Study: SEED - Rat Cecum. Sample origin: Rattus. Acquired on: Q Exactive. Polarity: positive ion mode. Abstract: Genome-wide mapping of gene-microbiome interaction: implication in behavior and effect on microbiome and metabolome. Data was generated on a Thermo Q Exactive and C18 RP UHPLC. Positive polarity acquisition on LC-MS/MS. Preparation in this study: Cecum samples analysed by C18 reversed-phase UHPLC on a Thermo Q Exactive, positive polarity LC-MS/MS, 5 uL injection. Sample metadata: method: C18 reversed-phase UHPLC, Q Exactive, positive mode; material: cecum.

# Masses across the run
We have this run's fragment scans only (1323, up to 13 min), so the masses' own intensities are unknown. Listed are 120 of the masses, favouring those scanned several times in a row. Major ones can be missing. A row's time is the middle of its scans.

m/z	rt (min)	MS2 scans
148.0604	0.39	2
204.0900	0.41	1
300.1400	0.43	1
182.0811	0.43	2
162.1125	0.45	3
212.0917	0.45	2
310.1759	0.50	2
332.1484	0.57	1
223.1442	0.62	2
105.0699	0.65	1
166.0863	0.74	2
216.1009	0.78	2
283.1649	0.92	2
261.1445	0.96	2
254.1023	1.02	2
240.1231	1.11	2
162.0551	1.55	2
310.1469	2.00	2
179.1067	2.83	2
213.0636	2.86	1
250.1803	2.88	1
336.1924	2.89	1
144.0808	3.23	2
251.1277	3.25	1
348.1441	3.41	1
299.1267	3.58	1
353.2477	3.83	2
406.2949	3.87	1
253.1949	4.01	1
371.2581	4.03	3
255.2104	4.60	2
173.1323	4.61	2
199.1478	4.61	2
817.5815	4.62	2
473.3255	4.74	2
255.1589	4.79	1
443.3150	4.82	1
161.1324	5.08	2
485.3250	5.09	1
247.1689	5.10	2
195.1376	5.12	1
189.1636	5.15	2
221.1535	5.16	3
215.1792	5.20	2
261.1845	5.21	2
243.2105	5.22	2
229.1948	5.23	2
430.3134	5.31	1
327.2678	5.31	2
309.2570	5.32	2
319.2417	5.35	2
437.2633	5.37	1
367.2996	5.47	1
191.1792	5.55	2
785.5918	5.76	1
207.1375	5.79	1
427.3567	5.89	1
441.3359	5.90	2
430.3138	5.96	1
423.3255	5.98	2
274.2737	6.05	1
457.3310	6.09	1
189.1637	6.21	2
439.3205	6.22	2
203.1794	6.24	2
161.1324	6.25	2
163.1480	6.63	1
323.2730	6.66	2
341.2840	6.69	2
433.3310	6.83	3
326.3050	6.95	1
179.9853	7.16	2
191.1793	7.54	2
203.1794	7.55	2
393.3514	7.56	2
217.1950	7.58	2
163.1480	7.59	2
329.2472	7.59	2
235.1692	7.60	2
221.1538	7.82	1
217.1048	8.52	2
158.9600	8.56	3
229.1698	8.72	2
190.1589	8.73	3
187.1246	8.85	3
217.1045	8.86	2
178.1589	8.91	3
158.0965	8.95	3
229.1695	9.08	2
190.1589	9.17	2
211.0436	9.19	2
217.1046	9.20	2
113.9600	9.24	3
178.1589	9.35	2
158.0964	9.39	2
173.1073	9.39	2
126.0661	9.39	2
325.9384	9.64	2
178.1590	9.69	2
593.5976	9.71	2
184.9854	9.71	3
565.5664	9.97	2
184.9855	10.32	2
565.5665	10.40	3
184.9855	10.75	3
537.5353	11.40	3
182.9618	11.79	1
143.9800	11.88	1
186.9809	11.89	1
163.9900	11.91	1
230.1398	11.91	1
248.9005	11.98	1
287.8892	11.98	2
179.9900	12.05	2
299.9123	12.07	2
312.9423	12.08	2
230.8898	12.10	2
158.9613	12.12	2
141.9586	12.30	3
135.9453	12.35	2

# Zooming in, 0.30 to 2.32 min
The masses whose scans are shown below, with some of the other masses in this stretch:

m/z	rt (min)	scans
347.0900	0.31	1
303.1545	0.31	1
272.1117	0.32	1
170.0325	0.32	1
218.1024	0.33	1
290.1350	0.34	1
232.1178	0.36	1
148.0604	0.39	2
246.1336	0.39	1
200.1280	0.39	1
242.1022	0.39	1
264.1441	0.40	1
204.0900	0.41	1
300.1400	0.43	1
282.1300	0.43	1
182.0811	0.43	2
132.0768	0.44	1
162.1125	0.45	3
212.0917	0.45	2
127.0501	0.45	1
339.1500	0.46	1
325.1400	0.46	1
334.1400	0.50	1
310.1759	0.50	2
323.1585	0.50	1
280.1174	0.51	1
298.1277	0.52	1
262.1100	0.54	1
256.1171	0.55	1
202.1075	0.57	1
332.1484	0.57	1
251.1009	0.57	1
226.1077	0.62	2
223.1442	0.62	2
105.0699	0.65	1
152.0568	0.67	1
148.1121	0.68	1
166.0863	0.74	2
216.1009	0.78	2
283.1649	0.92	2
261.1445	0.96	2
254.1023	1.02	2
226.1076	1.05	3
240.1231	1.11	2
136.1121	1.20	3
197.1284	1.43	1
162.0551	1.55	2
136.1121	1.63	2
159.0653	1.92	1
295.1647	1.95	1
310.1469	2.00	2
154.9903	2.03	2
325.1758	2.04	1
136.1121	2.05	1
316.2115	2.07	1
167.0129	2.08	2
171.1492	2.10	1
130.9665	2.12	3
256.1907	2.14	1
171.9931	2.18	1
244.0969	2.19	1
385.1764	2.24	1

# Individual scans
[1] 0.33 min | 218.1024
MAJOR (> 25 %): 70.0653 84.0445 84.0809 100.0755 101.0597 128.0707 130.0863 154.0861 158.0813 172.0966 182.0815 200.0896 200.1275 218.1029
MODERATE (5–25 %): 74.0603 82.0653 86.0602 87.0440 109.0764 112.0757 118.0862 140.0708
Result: Likely formula C9H15NO5 ([M+H]+, ion C9H16NO5+). (p = 0.90). Class: Carboxylic acids and derivatives.
Peak assignments:
- 218.1029 = C9H16NO5+ precursor
- 182.0815 = C9H12NO3+ loss of 2 H2O
- 172.0966 = C8H14NO3+ loss of CH2O2
- 158.0813 = C7H12NO3+ loss of C2H4O2
- 154.0861 = C8H12NO2+ loss of CH2O2 + H2O
- 140.0708 = C7H10NO2+ loss of C2H6O3
- 130.0863 = C6H12NO2+ loss of C3H4O3
- 128.0707 = C6H10NO2+ loss of C3H6O3
- 118.0862 = C5H12NO2+
- 112.0757 = C6H10NO+
- 101.0597 = C5H9O2+
- 100.0755 = C5H10NO+
- 87.0440 = C4H7O2+
- 86.0602 = C4H8NO+
- 84.0809 = C5H10N+
- 84.0445 = C4H6NO+
- 82.0653 = C5H8N+
- 74.0603 = C3H8NO+
- 70.0653 = C4H8N+

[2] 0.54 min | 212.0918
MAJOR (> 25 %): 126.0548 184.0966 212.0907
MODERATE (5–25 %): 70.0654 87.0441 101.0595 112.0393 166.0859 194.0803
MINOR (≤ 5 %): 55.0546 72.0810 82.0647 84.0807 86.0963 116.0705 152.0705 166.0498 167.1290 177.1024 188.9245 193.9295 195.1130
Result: Composition C10H14NO4+; not identified further. (p = 0.91).
Possible structures for C10H15NO5 [M+H-H2O]+ (probability):
- 1-(4-carboxybutanoyl)pyrrolidine-2-carboxylic acid, O=C(O)CCCC(=O)N1CCCC1C(=O)O (12%)
- other (88%)
Peak assignments:
- 212.0907 = C10H14NO4+ precursor
- 194.0803 = C10H12NO3+ loss of H2O
- 184.0966 = C9H14NO3+ loss of CO
- 166.0859 = C9H12NO2+ loss of CH2O2
- 166.0498 = C8H8NO3+ loss of C2H6O
- 152.0705 = C8H10NO2+ loss of C2H4O2
- 126.0548 = C6H8NO2+ loss of C4H6O2
- 116.0705 = C5H10NO2+ loss of C5H4O2
- 112.0393 = C5H6NO2+
- 101.0595 = C5H9O2+
- 87.0441 = C4H7O2+
- 84.0807 = C5H10N+
- 82.0647 = C5H8N+
- 72.0810 = C4H10N+
- 70.0654 = C4H8N+
- 55.0546 = C4H7+

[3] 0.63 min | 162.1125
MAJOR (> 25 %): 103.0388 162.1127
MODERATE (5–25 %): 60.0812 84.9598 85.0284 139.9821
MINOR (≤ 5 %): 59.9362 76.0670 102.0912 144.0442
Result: Composition C7H16NO3+; not identified further. (p = 1.00). Class: Organonitrogen compounds.
Peak assignments:
- 162.1127 = C7H16NO3+ precursor
- 103.0388 = C4H7O3+ loss of C3H9N
- 102.0912 = C5H12NO+ loss of C2H4O2
- 85.0284 = C4H5O2+
- 60.0812 = C3H10N+

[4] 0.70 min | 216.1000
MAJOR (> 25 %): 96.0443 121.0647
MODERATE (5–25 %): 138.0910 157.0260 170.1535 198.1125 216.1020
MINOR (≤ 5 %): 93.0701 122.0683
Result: Composition C11H15NNaO2+; not identified further. Another ion of the same compound would help confirm this. (p = 0.90).
Peak assignments:
- 216.1020 = C11H15NNaO2+ precursor
- 157.0260 = C8H6NaO2+ loss of C3H9N
- 138.0910 = C8H12NO+ loss of C3H3NaO
- 121.0647 = C8H9O+ loss of C3H6NNaO
- 96.0443 = C5H6NO+

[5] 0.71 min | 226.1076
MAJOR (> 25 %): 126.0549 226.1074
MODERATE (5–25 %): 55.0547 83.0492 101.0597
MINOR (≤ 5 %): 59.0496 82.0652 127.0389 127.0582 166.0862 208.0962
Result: Best ion formula, uncertain: C11H16NO4+. (p = 0.63).
Possible structures for C11H15NO4 [M+H]+ (probability):
- 5-(3-hydroxy-2-methyl-4-oxo-1-pyridinyl)pentanoic acid, Cc1c(O)c(=O)ccn1CCCCC(=O)O (35%)
- other (65%)
Peak assignments:
- 226.1074 = C11H16NO4+ precursor
- 208.0962 = C11H14NO3+ loss of H2O
- 126.0549 = C6H8NO2+
- 101.0597 = C5H9O2+
- 83.0492 = C5H7O+
- 82.0652 = C5H8N+
- 59.0496 = C3H7O+
- 55.0547 = C4H7+

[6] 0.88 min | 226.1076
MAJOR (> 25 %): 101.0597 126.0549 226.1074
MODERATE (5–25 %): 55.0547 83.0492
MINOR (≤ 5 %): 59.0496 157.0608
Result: Best ion formula, uncertain: C11H16NO4+. (p = 0.63).
Possible structures for C11H15NO4 [M+H]+ (probability):
- 5-(3-hydroxy-2-methyl-4-oxo-1-pyridinyl)pentanoic acid, Cc1c(O)c(=O)ccn1CCCCC(=O)O (35%)
- other (65%)
Peak assignments:
- 226.1074 = C11H16NO4+ precursor
- 126.0549 = C6H8NO2+
- 101.0597 = C5H9O2+
- 83.0492 = C5H7O+
- 59.0496 = C3H7O+
- 55.0547 = C4H7+

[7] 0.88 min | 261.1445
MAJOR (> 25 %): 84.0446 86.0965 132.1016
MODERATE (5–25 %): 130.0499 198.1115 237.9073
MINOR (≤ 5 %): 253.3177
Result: Level 2: gamma-Glutamylleucine | C11H20N2O5 | [M+H]+ | CC(C)CC(N=C(O)CCC(N)C(=O)O)C(=O)O A positional isomer or stereoisomer could give the same spectrum. (Organic acids and derivatives / Carboxylic acids and derivatives).
Peak assignments:
- 198.1115 = C10H16NO3+ loss of CH5NO2
- 132.1016 = C6H14NO2+
- 130.0499 = C5H8NO3+
- 86.0965 = C5H12N+
- 84.0446 = C4H6NO+

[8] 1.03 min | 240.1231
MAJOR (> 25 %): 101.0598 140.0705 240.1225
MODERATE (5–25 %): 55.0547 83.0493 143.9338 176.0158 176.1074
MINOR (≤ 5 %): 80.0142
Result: Composition C12H18NO4+; not identified further. (p = 0.99).
Possible structures for C12H17NO4 [M+H]+ (probability):
- CCc1c(O)c(=O)ccn1CCCCC(=O)O (in silico) (17%)
- other (83%)
Peak assignments:
- 240.1225 = C12H18NO4+ precursor
- 176.1074 = C11H14NO+ loss of CH2O2 + H2O
- 140.0705 = C7H10NO2+
- 101.0598 = C5H9O2+
- 83.0493 = C5H7O+
- 55.0547 = C4H7+

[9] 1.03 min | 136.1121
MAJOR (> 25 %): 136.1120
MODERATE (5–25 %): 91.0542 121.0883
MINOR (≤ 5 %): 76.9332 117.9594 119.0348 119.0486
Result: Composition C9H14N+; not identified further. (p = 1.00).
Peak assignments:
- 136.1120 = C9H14N+ precursor
- 121.0883 = C8H11N+•
- 91.0542 = C7H7+ loss of C2H7N

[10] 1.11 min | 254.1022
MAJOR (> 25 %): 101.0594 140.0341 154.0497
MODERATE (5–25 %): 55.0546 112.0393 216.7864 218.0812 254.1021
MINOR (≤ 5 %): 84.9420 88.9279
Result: Composition C12H16NO5+; not identified further. (p = 0.99). Class: Pyridines and derivatives.
Peak assignments:
- 254.1021 = C12H16NO5+ precursor
- 218.0812 = C12H12NO3+ loss of 2 H2O
- 154.0497 = C7H8NO3+
- 140.0341 = C6H6NO3+
- 112.0393 = C5H6NO2+
- 101.0594 = C5H9O2+
- 55.0546 = C4H7+

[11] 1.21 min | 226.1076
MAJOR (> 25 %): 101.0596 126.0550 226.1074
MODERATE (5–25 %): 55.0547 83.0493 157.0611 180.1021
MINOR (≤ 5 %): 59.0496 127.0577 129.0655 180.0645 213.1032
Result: Best ion formula, uncertain: C11H16NO4+. (p = 0.63).
Possible structures for C11H15NO4 [M+H]+ (probability):
- 5-(3-hydroxy-2-methyl-4-oxo-1-pyridinyl)pentanoic acid, Cc1c(O)c(=O)ccn1CCCCC(=O)O (35%)
- other (65%)
Peak assignments:
- 226.1074 = C11H16NO4+ precursor
- 180.1021 = C10H14NO2+ loss of CH2O2
- 126.0550 = C6H8NO2+
- 101.0596 = C5H9O2+
- 83.0493 = C5H7O+
- 59.0496 = C3H7O+
- 55.0547 = C4H7+

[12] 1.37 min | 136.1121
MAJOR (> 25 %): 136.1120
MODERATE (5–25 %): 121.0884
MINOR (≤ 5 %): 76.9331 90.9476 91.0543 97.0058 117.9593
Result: Composition C9H14N+; not identified further. (p = 1.00).
Peak assignments:
- 136.1120 = C9H14N+ precursor
- 121.0884 = C8H11N+•
- 91.0543 = C7H7+ loss of C2H7N

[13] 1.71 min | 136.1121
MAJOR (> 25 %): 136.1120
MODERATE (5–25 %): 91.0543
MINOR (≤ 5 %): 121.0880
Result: Composition C9H14N+; not identified further. (p = 1.00).
Peak assignments:
- 136.1120 = C9H14N+ precursor
- 121.0880 = C8H11N+•
- 91.0543 = C7H7+ loss of C2H7N

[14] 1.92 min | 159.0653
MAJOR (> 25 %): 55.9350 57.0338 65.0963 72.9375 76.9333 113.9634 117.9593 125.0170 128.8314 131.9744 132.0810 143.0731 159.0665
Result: Best ion formula, uncertain: C7H11O4+. This scan alone may not settle the call.

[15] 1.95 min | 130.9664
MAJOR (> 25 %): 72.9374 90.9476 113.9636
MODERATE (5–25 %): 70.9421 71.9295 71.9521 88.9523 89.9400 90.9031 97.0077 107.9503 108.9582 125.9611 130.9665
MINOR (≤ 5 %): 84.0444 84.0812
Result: Likely inorganic or metal-containing ion. (p = 0.80)

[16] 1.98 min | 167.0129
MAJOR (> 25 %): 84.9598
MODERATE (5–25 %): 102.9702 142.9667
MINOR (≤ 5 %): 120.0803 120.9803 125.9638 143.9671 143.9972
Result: Reads as calcium adduct ion (CaC5H7N2O2+). (p = 0.86)

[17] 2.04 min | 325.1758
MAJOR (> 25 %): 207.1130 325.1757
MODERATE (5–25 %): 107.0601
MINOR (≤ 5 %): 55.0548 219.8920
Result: Likely formula C16H24N2O5 ([M+H]+, ion C16H25N2O5+). This scan alone may not settle the call. (p = 0.70).
Peak assignments:
- 325.1757 = C16H25N2O5+ precursor
- 207.1130 = C11H15N2O2+
- 107.0601 = C6H7N2+
- 55.0548 = C4H7+

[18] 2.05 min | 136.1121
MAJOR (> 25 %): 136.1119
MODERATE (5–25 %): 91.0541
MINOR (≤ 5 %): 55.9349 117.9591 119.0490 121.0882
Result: Composition C9H14N+; not identified further. (p = 1.00).
Peak assignments:
- 136.1119 = C9H14N+ precursor
- 121.0882 = C8H11N+•
- 91.0541 = C7H7+ loss of C2H7N

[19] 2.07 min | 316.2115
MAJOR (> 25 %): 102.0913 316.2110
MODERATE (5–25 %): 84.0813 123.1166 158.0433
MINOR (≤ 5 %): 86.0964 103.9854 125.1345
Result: Likely formula C16H29NO5 ([M+H]+, ion C16H30NO5+). (p = 0.88). Class: Fatty Acyls.
Possible structures for C16H29NO5 [M+H]+ (probability):
- COC(=O)CCC(=O)OCCN1C(C)(C)CC(O)CC1(C)C (11%)
- CC1(C)CC(OC(=O)CCCC(=O)O)CC(C)(C)N1CCO (in silico) (3%)
- COC(=O)CCC(=O)OC1CC(C)(C)N(CCO)C(C)(C)C1 (in silico) (3%)
- other (83%)
Peak assignments:
- 316.2110 = C16H30NO5+ precursor
- 123.1166 = C9H15+
- 102.0913 = C5H12NO+
- 86.0964 = C5H12N+
- 84.0813 = C5H10N+

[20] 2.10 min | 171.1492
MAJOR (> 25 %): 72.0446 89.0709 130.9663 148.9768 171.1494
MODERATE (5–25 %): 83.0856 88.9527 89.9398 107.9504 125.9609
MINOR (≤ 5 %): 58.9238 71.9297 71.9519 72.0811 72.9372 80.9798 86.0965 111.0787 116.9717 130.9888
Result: Best ion formula, uncertain: C9H19N2O+. Much of the strong signal is not assigned to this ion.

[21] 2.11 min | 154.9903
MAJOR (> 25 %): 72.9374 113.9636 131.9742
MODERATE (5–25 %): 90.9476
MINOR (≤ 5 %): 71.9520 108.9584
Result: Likely inorganic or metal-containing ion. (p = 0.80)

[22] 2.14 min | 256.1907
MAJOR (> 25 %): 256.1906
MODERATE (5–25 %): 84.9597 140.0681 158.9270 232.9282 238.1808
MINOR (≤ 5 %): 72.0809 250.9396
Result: Composition C14H26NO3+; not identified further. This scan alone may not settle the call.

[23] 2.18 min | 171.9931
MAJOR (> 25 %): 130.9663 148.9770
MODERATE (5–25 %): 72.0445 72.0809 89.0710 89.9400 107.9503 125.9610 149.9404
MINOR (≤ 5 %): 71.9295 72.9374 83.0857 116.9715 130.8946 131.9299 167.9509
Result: Likely inorganic or metal-containing ion. (p = 0.80)

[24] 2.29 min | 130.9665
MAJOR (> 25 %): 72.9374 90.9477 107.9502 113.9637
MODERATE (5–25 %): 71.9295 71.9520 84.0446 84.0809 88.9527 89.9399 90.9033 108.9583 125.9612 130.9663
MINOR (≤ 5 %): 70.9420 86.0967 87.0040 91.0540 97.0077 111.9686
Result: Likely inorganic or metal-containing ion. (p = 0.80)

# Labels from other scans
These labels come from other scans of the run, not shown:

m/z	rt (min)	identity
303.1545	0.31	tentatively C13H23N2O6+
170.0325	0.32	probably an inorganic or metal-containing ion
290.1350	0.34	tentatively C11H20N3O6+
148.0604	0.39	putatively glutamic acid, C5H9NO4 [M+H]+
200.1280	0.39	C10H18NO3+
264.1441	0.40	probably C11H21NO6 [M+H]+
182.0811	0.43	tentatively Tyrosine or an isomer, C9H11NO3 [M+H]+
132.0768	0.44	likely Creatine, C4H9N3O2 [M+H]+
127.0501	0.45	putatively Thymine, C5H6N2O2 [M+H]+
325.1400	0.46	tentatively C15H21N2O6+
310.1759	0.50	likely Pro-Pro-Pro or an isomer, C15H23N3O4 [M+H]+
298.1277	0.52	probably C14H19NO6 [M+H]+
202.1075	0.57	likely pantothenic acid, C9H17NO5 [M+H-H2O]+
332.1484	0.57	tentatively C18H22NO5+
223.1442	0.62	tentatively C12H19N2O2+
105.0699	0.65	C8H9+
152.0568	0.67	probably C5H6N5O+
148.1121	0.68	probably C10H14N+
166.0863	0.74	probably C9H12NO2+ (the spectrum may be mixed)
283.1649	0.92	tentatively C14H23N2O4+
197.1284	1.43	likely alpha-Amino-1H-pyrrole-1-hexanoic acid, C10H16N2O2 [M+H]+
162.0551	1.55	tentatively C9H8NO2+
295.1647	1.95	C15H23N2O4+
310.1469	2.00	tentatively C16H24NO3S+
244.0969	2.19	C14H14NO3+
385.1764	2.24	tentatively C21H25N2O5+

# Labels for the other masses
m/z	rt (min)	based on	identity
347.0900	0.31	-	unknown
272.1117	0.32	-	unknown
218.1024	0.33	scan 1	probably C9H15NO5 [M+H]+
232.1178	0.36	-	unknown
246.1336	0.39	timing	probably [M+H-H2O]+ of the molecule that gives 264.1441 (C11H21NO6)
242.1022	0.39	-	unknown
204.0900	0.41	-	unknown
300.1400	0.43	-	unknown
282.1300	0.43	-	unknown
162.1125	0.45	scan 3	C7H16NO3+
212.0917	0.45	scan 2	C10H14NO4+
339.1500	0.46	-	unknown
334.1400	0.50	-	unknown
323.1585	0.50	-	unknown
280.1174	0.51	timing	probably [M+H-H2O]+ of the molecule that gives 298.1277 (C14H19NO6)
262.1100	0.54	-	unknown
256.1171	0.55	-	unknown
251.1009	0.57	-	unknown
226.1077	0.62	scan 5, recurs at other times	tentatively C11H16NO4+ (perhaps background, or a peak's tail)
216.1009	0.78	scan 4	probably C11H15NNaO2+
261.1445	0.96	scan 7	putatively gamma-Glutamylleucine or an isomer, C11H20N2O5 [M+H]+
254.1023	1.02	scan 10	C12H16NO5+
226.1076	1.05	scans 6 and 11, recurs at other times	tentatively C11H16NO4+ (perhaps background, or a peak's tail)
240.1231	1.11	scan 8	C12H18NO4+
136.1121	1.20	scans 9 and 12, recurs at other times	C9H14N+ (perhaps background, or a peak's tail)
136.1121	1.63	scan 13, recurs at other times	C9H14N+ (perhaps background, or a peak's tail)
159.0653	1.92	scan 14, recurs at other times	tentatively C7H11O4+ (perhaps background, or a peak's tail)
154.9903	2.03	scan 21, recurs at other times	probably an inorganic or metal-containing ion (perhaps background, or a peak's tail)
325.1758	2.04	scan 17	probably C16H24N2O5 [M+H]+
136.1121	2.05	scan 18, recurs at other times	C9H14N+ (perhaps background, or a peak's tail)
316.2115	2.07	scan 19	probably C16H29NO5 [M+H]+
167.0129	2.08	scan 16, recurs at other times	probably a calcium adduct ion (perhaps background, or a peak's tail)
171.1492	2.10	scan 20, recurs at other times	tentatively C9H19N2O+ (the spectrum may be mixed) (perhaps background, or a peak's tail)
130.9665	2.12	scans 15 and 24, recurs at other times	probably an inorganic or metal-containing ion (perhaps background, or a peak's tail)
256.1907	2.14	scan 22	probably C14H26NO3+
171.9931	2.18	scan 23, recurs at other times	probably an inorganic or metal-containing ion (perhaps background, or a peak's tail)

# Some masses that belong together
- At 0.40 min, 2 masses probably come from one molecule, C11H21NO6: 264.1441 [M+H]+ and 246.1336 [M+H-H2O]+.
- At 0.52 min, 2 masses probably come from one molecule, C14H19NO6: 298.1277 [M+H]+ and 280.1174 [M+H-H2O]+.